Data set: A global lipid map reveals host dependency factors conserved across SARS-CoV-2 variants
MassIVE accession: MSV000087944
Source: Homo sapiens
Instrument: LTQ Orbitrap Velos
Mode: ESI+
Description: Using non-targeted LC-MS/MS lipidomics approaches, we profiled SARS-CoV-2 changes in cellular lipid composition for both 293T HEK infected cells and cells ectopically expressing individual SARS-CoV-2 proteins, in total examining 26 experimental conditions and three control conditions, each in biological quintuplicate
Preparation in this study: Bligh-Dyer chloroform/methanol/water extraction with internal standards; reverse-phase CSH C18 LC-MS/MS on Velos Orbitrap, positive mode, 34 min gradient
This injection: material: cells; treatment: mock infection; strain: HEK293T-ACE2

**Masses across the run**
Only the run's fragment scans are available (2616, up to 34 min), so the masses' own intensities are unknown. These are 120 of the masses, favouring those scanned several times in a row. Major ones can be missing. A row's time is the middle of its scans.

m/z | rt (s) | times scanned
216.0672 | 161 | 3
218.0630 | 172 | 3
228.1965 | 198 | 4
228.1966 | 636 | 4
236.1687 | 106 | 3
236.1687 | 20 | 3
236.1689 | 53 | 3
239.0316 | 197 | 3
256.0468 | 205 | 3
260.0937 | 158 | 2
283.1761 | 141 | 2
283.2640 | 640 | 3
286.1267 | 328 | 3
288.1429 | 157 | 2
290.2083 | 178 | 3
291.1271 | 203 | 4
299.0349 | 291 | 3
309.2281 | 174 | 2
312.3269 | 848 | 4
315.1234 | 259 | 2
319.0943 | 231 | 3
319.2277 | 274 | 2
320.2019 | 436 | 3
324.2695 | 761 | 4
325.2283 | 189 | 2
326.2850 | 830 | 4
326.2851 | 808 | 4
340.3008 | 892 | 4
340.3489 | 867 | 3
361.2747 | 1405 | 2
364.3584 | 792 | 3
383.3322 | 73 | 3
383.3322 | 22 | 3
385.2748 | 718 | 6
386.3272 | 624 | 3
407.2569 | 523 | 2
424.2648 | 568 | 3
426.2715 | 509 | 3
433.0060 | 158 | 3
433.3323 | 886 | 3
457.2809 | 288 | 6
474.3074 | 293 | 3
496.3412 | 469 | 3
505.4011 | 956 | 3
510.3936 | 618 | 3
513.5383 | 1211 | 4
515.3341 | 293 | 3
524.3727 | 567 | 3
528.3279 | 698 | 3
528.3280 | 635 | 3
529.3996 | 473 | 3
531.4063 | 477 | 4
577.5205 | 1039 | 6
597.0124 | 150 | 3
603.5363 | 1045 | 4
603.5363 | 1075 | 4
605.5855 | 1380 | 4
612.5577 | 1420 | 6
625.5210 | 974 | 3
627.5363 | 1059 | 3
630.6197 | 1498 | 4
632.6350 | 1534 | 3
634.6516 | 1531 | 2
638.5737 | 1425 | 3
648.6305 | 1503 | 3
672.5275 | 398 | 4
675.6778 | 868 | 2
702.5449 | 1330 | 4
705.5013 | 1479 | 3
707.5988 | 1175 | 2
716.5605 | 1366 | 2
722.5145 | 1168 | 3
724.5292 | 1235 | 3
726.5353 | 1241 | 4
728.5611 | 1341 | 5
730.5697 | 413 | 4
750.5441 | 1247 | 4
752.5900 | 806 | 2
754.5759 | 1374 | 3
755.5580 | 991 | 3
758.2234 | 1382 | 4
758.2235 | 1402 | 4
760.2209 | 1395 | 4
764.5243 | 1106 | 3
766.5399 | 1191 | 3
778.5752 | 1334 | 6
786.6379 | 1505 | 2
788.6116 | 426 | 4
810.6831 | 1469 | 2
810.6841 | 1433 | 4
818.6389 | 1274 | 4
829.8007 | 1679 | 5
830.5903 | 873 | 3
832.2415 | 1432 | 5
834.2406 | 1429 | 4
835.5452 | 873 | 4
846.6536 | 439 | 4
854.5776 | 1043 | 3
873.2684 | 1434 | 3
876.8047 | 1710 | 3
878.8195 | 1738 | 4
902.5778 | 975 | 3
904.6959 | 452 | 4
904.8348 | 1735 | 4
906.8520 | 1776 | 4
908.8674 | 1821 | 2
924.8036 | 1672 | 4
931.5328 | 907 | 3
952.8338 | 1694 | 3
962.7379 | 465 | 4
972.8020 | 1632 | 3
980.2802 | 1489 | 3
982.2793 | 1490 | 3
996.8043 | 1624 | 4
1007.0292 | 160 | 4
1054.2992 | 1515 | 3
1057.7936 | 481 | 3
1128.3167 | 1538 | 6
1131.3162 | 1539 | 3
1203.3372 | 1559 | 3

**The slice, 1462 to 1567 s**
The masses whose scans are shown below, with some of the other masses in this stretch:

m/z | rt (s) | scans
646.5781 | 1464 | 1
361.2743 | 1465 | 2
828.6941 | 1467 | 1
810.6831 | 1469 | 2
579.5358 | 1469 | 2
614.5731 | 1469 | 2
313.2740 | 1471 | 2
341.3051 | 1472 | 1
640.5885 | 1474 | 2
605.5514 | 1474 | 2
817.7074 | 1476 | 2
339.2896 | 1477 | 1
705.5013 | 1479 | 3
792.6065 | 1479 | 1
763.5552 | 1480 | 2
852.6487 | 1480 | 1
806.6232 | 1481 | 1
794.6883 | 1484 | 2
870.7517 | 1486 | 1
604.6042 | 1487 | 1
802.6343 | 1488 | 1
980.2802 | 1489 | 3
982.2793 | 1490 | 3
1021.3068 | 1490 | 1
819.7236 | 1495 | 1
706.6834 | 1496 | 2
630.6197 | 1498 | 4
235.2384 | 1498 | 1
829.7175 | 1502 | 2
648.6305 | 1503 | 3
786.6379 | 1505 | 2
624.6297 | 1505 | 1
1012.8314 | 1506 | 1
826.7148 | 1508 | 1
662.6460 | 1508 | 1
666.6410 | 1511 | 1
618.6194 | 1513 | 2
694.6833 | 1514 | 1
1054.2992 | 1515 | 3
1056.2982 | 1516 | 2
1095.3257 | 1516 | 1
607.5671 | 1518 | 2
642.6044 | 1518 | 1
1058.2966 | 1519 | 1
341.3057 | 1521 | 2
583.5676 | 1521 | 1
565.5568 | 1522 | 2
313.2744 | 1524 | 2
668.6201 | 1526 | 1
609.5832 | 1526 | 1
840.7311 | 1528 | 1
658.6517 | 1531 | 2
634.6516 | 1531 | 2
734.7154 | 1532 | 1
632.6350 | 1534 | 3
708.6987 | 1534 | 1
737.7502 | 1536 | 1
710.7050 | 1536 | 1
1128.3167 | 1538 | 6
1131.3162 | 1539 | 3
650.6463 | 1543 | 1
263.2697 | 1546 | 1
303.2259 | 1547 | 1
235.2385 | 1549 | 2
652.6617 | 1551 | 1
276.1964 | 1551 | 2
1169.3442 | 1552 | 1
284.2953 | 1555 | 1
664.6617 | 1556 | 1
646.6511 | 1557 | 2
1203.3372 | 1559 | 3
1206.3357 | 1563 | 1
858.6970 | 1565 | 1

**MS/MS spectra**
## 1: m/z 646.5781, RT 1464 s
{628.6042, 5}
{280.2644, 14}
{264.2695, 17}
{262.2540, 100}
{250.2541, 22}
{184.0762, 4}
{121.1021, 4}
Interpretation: [M+H]+ of Cer 41:4;O3, C41H75NO4.
Annotated peaks: 121.1021 C9H13+ | 184.0762 C12H10NO+ | 250.2541 C17H32N+ | 262.2540 C18H32N+ | 264.2695 C18H34N+ | 280.2644 C18H34NO+

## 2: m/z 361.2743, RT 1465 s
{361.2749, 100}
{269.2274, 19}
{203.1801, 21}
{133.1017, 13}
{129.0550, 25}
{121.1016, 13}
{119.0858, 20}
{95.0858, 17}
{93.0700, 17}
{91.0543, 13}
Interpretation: Composition C23H37O3+; not identified further.
Annotated peaks: 91.0543 C7H7+ | 93.0700 C7H9+ | 95.0858 C7H11+ | 119.0858 C9H11+ | 121.1016 C9H13+ | 129.0550 C6H9O3+ | 133.1017 C10H13+ | 203.1801 C15H23+ | 269.2274 C20H29+ (loss of C3H8O3) | 361.2749 C23H37O3+ (precursor)

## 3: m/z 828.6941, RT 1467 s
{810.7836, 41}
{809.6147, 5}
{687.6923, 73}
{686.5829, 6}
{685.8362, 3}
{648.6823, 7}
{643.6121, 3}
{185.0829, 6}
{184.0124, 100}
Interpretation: Best ion formula, uncertain: C48H94NO9+. This scan alone may not settle the call. Some main peaks are unassigned, so the spectrum may be mixed.

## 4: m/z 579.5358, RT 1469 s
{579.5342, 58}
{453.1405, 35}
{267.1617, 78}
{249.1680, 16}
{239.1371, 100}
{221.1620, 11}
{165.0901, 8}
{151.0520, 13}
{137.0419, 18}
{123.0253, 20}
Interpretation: Composition C37H71O4+; not identified further. This scan alone may not settle the call. Some main peaks are unassigned, so the spectrum may be mixed.

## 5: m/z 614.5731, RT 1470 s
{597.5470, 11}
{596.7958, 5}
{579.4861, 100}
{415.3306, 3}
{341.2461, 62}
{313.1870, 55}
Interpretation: Best ion formula, uncertain: C37H76NO5+. This scan alone may not settle the call. Some main peaks are unassigned, so the spectrum may be mixed.

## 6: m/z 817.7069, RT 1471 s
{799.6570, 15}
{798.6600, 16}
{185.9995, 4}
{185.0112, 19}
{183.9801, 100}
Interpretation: Best ion formula, uncertain: C47H96N2O6P+. What was isolated is the M+2 isotope of that ion.

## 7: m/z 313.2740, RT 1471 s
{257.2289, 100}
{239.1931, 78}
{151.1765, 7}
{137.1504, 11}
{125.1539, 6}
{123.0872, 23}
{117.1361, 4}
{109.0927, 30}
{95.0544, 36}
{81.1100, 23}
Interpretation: Composition C19H37O3+; not identified further. This scan alone may not settle the call. Some main peaks are unassigned, so the spectrum may be mixed.

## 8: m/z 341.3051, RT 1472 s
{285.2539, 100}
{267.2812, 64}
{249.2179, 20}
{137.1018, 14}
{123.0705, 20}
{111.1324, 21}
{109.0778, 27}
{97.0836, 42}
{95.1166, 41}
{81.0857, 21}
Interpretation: Best ion formula, uncertain: C21H41O3+. This scan alone may not settle the call. Some main peaks are unassigned, so the spectrum may be mixed.

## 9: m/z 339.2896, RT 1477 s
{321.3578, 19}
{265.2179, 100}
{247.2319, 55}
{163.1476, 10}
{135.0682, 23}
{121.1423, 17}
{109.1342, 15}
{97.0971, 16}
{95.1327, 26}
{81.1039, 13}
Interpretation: Best ion formula, uncertain: C21H39O3+. Some main peaks are unassigned, so the spectrum may be mixed.

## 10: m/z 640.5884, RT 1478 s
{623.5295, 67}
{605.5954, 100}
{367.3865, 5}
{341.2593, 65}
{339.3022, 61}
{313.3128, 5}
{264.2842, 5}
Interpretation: Composition C39H78NO5+; not identified further. This scan alone may not settle the call. Some main peaks are unassigned, so the spectrum may be mixed.

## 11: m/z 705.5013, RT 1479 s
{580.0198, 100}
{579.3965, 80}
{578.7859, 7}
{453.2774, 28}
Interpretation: Best ion formula, uncertain: C45H70O4P+. This scan alone may not settle the call. Some main peaks are unassigned, so the spectrum may be mixed.

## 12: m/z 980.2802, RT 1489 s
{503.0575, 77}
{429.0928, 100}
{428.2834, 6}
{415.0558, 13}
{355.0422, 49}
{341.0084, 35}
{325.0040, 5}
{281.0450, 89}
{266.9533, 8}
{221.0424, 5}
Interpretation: Likely siloxane background ion. This scan alone may not settle the call.

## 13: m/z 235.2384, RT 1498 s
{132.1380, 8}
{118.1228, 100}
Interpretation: Best ion formula, uncertain: C12H31N2O2+.
Annotated peaks: 118.1228 C6H16NO+ | 132.1380 C7H18NO+

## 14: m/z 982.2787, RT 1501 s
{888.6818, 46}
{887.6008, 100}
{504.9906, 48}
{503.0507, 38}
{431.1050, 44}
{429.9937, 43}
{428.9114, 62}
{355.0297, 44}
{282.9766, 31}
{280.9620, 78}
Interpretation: Likely siloxane background ion. This scan alone may not settle the call.

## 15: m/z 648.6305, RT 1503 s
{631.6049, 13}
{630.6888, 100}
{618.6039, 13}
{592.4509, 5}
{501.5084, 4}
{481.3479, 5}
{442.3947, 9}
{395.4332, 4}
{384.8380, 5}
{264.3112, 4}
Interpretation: Best ion formula, uncertain: C42H82NO3+. Some main peaks are unassigned, so the spectrum may be mixed.

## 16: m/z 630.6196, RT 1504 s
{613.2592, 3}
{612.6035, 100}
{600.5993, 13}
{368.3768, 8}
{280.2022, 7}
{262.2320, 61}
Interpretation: Best ion formula, uncertain: C42H80NO2+. This scan alone may not settle the call.

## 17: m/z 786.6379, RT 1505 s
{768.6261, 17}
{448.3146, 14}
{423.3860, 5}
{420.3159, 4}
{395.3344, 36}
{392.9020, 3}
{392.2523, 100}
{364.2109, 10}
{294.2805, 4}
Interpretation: Best ion formula, uncertain: C45H89NO7P+. This scan alone may not settle the call.
Annotated peaks: 423.3860 C27H51O3+ | 768.6261 C45H87NO6P+ (loss of H2O)

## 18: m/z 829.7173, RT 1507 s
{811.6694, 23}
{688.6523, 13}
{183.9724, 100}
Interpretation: Best ion formula, uncertain: C48H98N2O6P+. This scan alone may not settle the call. Some main peaks are unassigned, so the spectrum may be mixed.

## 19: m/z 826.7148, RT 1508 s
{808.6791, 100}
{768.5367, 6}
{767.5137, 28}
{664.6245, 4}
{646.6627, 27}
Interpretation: Tentatively the lipid HexCer 43:0;O3 (C49H97NO9, [M+H-H2O]+). This scan alone may not settle the call.
Annotated peaks: 664.6245 C42H82NO4+ | 808.6791 C49H92O8+•

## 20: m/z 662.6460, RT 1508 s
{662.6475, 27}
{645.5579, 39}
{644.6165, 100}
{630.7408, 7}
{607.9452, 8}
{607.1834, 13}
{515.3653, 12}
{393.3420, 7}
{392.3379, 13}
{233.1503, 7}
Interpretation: Best ion formula, uncertain: C43H84NO3+. This scan alone may not settle the call.

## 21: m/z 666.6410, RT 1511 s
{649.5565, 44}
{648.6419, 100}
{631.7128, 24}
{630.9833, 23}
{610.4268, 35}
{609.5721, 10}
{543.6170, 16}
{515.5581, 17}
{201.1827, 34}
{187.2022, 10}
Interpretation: Best ion formula, uncertain: C42H84NO4+. Some main peaks are unassigned, so the spectrum may be mixed.

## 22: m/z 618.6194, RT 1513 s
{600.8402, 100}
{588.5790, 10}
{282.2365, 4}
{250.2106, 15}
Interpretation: Composition C41H80NO2+; not identified further. This scan alone may not settle the call. Some main peaks are unassigned, so the spectrum may be mixed.

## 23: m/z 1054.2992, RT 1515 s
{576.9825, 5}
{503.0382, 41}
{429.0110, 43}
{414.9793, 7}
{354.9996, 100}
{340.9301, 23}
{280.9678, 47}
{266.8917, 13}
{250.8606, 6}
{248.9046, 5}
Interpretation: Likely siloxane background ion. This scan alone may not settle the call.

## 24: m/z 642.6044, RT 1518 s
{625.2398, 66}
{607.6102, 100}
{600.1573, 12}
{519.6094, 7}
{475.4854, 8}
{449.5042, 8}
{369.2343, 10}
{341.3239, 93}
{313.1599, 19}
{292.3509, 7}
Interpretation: Best ion formula, uncertain: C39H80NO5+. Some main peaks are unassigned, so the spectrum may be mixed.

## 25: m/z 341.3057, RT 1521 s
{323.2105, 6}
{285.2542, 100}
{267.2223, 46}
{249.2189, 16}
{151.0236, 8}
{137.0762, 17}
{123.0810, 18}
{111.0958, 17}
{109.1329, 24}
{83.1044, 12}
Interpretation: Best ion formula, uncertain: C21H41O3+. This scan alone may not settle the call. Some main peaks are unassigned, so the spectrum may be mixed.

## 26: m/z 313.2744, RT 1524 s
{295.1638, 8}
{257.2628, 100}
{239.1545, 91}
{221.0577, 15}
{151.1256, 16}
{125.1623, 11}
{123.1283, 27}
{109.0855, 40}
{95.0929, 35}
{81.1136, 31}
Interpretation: Composition C19H37O3+; not identified further. This scan alone may not settle the call. Some main peaks are unassigned, so the spectrum may be mixed.

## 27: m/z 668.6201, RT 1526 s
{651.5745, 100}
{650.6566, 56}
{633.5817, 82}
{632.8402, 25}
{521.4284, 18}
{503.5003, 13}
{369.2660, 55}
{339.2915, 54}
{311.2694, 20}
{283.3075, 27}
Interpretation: Best ion formula, uncertain: C41H82NO5+.

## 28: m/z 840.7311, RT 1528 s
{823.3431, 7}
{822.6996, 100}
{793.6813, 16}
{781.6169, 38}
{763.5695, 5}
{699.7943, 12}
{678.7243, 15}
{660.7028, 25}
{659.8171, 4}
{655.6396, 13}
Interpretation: Best ion formula, uncertain: C50H98NO8+.
Annotated peaks: 660.7028 C45H90NO+ | 793.6813 C48H91NO7+• | 822.6996 C50H94O8+•

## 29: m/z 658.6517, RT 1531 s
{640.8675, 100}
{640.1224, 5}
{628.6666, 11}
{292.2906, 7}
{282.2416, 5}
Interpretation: Composition C44H84NO2+; not identified further. This scan alone may not settle the call. Some main peaks are unassigned, so the spectrum may be mixed.

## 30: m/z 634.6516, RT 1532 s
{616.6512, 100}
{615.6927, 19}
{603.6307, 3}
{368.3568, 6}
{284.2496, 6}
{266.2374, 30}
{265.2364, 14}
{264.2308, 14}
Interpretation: Composition C42H84NO2+; not identified further. This scan alone may not settle the call. Some main peaks are unassigned, so the spectrum may be mixed.

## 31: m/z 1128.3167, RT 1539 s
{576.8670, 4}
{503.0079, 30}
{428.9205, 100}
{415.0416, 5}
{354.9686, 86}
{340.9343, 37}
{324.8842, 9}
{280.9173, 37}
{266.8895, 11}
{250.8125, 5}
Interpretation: Likely siloxane background ion. This scan alone may not settle the call.

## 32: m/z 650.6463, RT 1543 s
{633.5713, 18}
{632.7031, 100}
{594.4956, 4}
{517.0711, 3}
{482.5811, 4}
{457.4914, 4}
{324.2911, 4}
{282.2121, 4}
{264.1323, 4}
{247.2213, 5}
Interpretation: Best ion formula, uncertain: C42H84NO3+. Some main peaks are unassigned, so the spectrum may be mixed.

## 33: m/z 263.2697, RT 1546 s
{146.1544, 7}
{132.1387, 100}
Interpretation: Best ion formula, uncertain: C14H35N2O2+. This scan alone may not settle the call.
Annotated peaks: 132.1387 C7H18NO+ | 146.1544 C8H20NO+

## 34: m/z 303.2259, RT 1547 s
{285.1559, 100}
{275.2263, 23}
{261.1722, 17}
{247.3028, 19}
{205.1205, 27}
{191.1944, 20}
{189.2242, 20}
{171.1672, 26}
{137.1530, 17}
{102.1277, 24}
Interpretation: Best ion formula, uncertain: C13H32N2NaO4+. Another ion of the same compound would help confirm this. Some main peaks are unassigned, so the spectrum may be mixed.

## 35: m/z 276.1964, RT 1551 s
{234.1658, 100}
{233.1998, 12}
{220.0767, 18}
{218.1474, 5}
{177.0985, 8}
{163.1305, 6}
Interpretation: Best ion formula, uncertain: C17H26NO2+. Some main peaks are unassigned, so the spectrum may be mixed.

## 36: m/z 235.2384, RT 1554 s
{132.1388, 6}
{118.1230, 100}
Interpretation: Composition C12H31N2O2+; not identified further. This scan alone may not settle the call.
Annotated peaks: 118.1230 C6H16NO+ | 132.1388 C7H18NO+

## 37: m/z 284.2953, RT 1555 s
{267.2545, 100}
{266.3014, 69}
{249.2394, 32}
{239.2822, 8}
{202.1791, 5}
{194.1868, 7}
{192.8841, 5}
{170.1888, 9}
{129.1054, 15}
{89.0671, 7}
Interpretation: Best ion formula, uncertain: C18H38NO+. Some main peaks are unassigned, so the spectrum may be mixed.

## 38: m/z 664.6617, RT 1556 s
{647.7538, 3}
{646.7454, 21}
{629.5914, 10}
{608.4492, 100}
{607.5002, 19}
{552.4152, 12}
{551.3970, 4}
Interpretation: Composition C43H86NO3+; not identified further. This scan alone may not settle the call. Some main peaks are unassigned, so the spectrum may be mixed.

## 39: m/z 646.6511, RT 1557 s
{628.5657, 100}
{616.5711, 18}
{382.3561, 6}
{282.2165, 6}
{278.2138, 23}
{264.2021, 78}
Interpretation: Composition C43H84NO2+; not identified further. This scan alone may not settle the call. Some main peaks are unassigned, so the spectrum may be mixed.

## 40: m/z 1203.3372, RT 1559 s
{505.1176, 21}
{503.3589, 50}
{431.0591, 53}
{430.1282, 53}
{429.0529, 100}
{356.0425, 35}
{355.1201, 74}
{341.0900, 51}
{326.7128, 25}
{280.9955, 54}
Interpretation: Likely siloxane background ion. This scan alone may not settle the call.

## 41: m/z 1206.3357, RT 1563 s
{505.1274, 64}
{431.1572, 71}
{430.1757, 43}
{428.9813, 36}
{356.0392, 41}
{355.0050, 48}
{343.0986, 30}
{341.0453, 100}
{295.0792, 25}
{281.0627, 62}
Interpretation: Likely siloxane background ion. This scan alone may not settle the call.

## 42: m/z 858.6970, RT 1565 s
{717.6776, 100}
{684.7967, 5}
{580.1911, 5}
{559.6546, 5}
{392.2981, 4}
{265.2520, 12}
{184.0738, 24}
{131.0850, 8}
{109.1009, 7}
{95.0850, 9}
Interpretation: Composition C49H97NO8P+; not identified further. Likely class: Glycerophospholipids. This scan alone may not settle the call.
Annotated peaks: 95.0850 C7H11+ | 109.1009 C8H13+ | 131.0850 C10H11+ | 184.0738 C5H15NO4P+ | 717.6776 C47H89O4+

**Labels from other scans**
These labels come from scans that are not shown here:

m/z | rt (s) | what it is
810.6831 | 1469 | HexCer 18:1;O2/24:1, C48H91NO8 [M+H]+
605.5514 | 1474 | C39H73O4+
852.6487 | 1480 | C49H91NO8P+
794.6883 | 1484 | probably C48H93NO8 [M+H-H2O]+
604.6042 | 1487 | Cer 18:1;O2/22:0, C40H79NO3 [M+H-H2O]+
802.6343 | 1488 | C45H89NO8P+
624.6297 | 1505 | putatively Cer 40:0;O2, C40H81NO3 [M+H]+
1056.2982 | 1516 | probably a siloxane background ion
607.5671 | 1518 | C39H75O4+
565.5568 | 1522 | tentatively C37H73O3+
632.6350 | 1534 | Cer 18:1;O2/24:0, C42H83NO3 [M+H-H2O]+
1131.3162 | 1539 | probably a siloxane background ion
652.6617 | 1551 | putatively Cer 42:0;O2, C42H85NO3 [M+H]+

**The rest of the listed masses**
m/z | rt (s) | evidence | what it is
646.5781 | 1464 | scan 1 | Cer 41:4;O3, C41H75NO4 [M+H]+
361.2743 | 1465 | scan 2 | C23H37O3+
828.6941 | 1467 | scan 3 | tentatively C48H94NO9+ (the spectrum may be mixed)
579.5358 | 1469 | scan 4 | probably C37H71O4+ (the spectrum may be mixed)
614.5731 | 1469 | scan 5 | tentatively C37H76NO5+ (the spectrum may be mixed)
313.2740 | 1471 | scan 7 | probably C19H37O3+ (the spectrum may be mixed)
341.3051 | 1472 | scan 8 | tentatively C21H41O3+ (the spectrum may be mixed)
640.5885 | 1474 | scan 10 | probably C39H78NO5+ (the spectrum may be mixed)
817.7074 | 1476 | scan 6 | perhaps an isotope peak of C47H96N2O6P+
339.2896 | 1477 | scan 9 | tentatively C21H39O3+ (the spectrum may be mixed)
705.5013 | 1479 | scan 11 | tentatively C45H70O4P+ (the spectrum may be mixed)
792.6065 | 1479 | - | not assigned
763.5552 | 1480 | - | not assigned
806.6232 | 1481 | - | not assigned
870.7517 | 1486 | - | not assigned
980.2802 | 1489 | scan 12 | probably a siloxane background ion
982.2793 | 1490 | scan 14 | probably a siloxane background ion
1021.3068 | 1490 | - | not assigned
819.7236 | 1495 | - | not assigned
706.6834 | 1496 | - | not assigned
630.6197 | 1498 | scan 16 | tentatively C42H80NO2+
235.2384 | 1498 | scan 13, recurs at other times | tentatively C12H31N2O2+ (perhaps background, or a peak's tail)
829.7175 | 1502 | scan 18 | tentatively C48H98N2O6P+ (the spectrum may be mixed)
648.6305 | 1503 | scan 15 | tentatively C42H82NO3+ (the spectrum may be mixed)
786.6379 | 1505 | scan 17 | tentatively C45H89NO7P+
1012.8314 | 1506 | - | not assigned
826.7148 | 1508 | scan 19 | tentatively HexCer 43:0;O3, C49H97NO9 [M+H-H2O]+
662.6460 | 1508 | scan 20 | tentatively C43H84NO3+
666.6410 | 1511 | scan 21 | tentatively C42H84NO4+ (the spectrum may be mixed)
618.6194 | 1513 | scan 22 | probably C41H80NO2+ (the spectrum may be mixed)
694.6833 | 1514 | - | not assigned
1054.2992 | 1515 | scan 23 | probably a siloxane background ion
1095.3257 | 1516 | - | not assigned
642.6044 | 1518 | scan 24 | tentatively C39H80NO5+ (the spectrum may be mixed)
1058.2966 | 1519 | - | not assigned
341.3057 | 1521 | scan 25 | tentatively C21H41O3+ (the spectrum may be mixed)
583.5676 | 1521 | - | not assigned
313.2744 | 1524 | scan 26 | probably C19H37O3+ (the spectrum may be mixed)
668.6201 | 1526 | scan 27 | tentatively C41H82NO5+
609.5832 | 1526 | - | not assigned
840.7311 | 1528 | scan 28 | tentatively C50H98NO8+
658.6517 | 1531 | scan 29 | probably C44H84NO2+ (the spectrum may be mixed)
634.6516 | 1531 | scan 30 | probably C42H84NO2+ (the spectrum may be mixed)
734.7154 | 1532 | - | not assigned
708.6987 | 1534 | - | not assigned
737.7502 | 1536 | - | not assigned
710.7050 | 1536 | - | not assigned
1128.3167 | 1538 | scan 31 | probably a siloxane background ion
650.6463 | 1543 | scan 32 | tentatively C42H84NO3+ (the spectrum may be mixed)
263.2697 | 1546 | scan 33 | tentatively C14H35N2O2+
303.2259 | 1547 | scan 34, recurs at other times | tentatively C13H32N2NaO4+ (the spectrum may be mixed) (perhaps background, or a peak's tail)
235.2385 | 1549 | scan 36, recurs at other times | probably C12H31N2O2+ (perhaps background, or a peak's tail)
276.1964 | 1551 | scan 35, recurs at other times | tentatively C17H26NO2+ (the spectrum may be mixed) (perhaps background, or a peak's tail)
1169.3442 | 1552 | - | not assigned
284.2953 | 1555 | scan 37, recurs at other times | tentatively C18H38NO+ (the spectrum may be mixed) (perhaps background, or a peak's tail)
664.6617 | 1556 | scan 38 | probably C43H86NO3+ (the spectrum may be mixed)
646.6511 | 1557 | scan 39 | probably C43H84NO2+ (the spectrum may be mixed)
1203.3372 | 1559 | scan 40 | probably a siloxane background ion
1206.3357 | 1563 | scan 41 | probably a siloxane background ion
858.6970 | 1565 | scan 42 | probably C49H97NO8P+